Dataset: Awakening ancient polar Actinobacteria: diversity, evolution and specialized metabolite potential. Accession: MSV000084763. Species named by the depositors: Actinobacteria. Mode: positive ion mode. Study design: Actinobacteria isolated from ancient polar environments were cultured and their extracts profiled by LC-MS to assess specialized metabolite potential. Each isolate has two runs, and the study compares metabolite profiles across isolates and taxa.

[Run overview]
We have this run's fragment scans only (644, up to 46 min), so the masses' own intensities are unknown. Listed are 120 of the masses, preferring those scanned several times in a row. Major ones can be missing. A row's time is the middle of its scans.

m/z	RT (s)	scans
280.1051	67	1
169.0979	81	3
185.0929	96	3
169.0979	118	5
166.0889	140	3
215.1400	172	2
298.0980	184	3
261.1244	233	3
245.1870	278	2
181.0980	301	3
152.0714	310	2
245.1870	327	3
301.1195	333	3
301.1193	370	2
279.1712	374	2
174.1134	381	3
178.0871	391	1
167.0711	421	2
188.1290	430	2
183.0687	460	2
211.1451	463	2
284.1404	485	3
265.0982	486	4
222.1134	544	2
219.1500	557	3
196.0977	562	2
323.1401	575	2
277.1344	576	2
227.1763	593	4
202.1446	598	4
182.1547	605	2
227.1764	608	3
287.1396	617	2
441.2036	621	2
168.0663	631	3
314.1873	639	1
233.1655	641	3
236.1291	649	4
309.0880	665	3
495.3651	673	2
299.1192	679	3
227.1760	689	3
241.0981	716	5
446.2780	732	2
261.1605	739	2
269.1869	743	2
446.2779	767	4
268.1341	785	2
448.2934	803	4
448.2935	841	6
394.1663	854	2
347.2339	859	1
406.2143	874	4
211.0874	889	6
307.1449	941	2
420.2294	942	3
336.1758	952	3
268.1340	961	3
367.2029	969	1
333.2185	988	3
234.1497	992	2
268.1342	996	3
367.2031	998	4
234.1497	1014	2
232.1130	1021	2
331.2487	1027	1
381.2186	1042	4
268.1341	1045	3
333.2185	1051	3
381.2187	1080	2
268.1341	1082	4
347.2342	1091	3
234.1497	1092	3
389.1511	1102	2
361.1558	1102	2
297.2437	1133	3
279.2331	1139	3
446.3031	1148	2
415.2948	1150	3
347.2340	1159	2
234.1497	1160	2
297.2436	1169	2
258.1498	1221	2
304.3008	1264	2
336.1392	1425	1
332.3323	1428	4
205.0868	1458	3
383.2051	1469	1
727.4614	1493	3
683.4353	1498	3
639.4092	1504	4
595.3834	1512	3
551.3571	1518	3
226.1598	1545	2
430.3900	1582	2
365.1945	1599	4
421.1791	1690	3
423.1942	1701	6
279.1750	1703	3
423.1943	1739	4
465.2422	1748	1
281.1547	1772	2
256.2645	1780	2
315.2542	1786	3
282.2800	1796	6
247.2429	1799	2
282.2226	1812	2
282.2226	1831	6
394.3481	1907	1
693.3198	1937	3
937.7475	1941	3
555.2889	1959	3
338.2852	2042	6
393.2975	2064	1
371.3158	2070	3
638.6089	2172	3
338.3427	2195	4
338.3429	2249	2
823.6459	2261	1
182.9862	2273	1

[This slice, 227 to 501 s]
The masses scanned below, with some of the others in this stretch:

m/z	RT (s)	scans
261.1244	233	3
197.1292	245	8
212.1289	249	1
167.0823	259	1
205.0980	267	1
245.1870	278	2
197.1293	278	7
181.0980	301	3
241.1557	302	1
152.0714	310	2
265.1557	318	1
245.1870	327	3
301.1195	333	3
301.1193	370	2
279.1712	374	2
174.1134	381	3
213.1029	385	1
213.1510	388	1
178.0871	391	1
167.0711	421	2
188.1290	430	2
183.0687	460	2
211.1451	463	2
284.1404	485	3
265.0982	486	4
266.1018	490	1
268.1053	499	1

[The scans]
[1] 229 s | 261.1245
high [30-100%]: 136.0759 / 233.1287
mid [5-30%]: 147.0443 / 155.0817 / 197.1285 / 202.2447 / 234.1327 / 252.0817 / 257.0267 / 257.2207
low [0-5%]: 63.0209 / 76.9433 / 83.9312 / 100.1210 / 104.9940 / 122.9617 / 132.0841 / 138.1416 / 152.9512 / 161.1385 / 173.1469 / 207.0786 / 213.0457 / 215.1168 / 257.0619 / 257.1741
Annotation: Mass differences fit CO to 233.1287. Ion C14H17N2O3+, likely [M+H]+ of C14H16N2O3; structure open. This scan alone may not settle the call.
Ranked candidates for C14H16N2O3 [M+H]+: 0.23 cyclo(tyrosyl-prolyl), O=C1NC(Cc2ccc(O)cc2)C(=O)N2CCCC12; 0.77 something else

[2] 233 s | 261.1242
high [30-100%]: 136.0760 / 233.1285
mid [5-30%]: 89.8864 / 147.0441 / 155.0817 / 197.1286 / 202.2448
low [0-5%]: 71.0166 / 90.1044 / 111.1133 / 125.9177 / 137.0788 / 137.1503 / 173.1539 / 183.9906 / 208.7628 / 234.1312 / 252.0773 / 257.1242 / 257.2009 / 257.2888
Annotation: Mass differences fit CO to 233.1285. Ion C14H17N2O3+, likely [M+H]+ of C14H16N2O3; structure open. This scan alone may not settle the call.
Ranked candidates for C14H16N2O3 [M+H]+: 0.23 cyclo(tyrosyl-prolyl), O=C1NC(Cc2ccc(O)cc2)C(=O)N2CCCC12; 0.77 something else

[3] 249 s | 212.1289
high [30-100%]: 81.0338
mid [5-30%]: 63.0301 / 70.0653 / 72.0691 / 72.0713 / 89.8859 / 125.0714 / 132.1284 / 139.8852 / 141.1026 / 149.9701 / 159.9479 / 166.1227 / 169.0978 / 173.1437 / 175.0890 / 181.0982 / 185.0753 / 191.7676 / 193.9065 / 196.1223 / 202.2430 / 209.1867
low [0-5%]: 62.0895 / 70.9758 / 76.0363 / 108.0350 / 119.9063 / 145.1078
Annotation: Mass differences fit CH2O2 to 166.1227. Ion C11H18NO3+, likely [M+H]+ of C11H17NO3; structure open.

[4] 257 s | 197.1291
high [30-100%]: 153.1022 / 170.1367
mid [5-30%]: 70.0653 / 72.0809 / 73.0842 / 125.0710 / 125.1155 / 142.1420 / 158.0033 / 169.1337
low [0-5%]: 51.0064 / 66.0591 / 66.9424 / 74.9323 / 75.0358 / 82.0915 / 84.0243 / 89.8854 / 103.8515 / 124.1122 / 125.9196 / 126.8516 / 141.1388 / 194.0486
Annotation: Mass differences fit CO to 169.1337. Tentative composition C10H17N2O2+. Much of the strong signal is not assigned to this ion.

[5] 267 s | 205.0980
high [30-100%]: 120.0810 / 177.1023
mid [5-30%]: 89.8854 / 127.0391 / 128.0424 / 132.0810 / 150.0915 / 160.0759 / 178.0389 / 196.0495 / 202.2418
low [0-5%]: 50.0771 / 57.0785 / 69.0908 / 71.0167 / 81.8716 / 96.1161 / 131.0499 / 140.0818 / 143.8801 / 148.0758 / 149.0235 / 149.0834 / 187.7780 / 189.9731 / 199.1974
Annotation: Mass differences fit CO to 177.1023. Ion C11H13N2O2+, likely [M+H]+ of C11H12N2O2; structure open.

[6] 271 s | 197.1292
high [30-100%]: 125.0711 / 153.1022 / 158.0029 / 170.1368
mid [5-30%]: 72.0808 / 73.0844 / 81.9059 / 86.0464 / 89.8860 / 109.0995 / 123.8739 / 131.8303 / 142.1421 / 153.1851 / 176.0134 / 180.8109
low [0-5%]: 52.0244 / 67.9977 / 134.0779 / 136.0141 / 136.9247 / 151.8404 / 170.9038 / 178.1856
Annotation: Tentative composition C10H17N2O2+.

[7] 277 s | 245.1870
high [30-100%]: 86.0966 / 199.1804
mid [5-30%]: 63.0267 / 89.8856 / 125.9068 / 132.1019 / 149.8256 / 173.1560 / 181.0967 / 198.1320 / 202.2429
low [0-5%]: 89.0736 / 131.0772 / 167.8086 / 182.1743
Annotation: Mass differences fit CH2O2 to 199.1804. Ion C12H25N2O3+, likely [M+H]+ of C12H24N2O3; structure open. Likely class: Carboxylic acids and derivatives. This scan alone may not settle the call.

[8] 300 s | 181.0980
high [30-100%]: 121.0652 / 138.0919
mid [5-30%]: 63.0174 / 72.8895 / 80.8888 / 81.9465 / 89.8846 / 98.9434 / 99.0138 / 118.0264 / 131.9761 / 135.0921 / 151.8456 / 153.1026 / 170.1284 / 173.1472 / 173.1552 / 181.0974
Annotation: Mass differences fit CO to 153.1026, HNCO to 138.0919, CH2O2 to 135.0921. Tentative composition C9H13N2O2+. The call may need more than this one scan.

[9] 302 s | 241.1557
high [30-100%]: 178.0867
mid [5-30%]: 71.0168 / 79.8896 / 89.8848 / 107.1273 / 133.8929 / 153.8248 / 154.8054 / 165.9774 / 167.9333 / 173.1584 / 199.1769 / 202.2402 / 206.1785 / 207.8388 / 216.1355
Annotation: Tentative composition C12H21N2O3+.

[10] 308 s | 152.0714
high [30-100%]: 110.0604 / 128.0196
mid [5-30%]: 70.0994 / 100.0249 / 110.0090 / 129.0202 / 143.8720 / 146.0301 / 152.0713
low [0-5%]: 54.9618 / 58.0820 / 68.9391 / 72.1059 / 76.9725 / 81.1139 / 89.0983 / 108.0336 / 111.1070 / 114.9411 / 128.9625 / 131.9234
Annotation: Mass differences fit C2H2O to 110.0604. Tentative composition C8H10NO2+. The call may need more than this one scan.
Ranked candidates for C8H9NO2 [M+H]+: 0.17 Acetaminophen, CC(=O)Nc1ccc(O)cc1; 0.83 something else

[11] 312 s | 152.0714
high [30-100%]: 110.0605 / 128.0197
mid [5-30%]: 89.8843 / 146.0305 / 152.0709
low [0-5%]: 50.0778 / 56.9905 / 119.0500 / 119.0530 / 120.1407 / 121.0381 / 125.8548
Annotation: Mass differences fit C2H2O to 110.0605. Ion C8H10NO2+, likely [M+H]+ of C8H9NO2; structure open.
Ranked candidates for C8H9NO2 [M+H]+: 0.13 Acetaminophen, CC(=O)Nc1ccc(O)cc1; 0.03 3-Acetamidophenol, CC(=O)Nc1cccc(O)c1; 0.84 something else

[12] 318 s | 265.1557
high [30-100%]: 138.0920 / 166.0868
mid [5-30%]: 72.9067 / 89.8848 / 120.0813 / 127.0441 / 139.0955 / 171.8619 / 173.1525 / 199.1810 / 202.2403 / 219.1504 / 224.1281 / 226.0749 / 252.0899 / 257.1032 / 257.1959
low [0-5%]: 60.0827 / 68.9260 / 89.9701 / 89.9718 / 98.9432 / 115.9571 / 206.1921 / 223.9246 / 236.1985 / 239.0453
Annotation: The ion is C14H21N2O3+.

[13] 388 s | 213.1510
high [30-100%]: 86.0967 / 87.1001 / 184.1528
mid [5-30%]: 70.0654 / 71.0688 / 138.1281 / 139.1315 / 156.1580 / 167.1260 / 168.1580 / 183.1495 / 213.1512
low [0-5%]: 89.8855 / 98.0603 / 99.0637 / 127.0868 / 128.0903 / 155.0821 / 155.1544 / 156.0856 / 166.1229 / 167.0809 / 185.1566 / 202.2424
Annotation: Low-mass fragments fit 138.1281 C9H16N+. Formula: undetermined. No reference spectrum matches.

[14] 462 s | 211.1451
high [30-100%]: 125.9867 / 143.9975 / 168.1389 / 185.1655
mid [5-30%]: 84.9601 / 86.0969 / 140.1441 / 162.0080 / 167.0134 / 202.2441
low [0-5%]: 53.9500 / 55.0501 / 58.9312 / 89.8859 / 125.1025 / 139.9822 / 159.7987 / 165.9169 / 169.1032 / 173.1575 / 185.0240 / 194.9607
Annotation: Mass differences fit HNCO to 168.1389. The ion is C11H19N2O2+. This scan alone may not settle the call. Much of the strong signal is not assigned to this ion.

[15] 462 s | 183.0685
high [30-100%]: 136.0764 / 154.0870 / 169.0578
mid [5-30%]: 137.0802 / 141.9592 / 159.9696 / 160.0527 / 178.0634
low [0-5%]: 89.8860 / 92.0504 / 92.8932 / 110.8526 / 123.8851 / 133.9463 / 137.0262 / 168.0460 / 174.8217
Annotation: Formula: undetermined. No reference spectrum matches.

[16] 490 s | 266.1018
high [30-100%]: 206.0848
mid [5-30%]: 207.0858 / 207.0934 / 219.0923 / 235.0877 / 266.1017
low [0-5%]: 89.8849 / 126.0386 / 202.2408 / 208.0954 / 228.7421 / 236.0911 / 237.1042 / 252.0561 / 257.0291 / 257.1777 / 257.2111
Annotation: Ion C16H13N2O2+, likely [M+H]+ of C16H12N2O2; structure open. What was isolated is the M+1 isotope of that ion.

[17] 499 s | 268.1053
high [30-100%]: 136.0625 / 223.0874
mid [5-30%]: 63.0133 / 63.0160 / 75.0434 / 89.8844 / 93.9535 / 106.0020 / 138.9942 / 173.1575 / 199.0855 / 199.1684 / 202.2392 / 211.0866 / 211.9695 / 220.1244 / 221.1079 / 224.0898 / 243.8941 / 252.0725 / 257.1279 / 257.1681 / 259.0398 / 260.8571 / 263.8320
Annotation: Mass differences fit C5H8O4 to 136.0625. Tentative composition C10H14N5O4+. Much of the strong signal is not assigned to this ion.

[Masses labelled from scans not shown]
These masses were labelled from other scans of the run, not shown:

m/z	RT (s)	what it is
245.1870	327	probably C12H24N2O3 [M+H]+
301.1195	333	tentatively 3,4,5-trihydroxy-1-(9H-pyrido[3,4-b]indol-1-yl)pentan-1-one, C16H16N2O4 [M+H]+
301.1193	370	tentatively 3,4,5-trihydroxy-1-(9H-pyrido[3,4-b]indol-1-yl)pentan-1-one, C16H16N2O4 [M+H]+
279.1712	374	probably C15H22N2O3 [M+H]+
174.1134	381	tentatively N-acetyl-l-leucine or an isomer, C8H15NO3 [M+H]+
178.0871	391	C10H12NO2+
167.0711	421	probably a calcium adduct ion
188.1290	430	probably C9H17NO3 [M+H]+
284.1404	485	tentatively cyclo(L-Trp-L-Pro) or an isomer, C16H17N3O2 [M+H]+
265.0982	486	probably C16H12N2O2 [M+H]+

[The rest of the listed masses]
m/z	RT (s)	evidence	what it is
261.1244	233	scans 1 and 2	probably C14H16N2O3 [M+H]+
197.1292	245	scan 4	tentatively C10H17N2O2+ (the spectrum may be mixed)
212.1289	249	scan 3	probably C11H17NO3 [M+H]+
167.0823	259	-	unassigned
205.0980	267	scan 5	probably C11H12N2O2 [M+H]+
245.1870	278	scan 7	probably C12H24N2O3 [M+H]+
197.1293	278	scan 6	tentatively C10H17N2O2+
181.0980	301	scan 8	tentatively C9H13N2O2+
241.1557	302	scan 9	tentatively C12H21N2O3+
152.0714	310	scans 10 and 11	probably C8H9NO2 [M+H]+
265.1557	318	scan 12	C14H21N2O3+
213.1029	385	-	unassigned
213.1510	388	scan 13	unassigned
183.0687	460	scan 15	unassigned
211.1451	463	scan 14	probably C11H19N2O2+ (the spectrum may be mixed)
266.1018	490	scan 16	perhaps an isotope peak of C16H13N2O2+
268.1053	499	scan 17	tentatively C10H14N5O4+ (the spectrum may be mixed)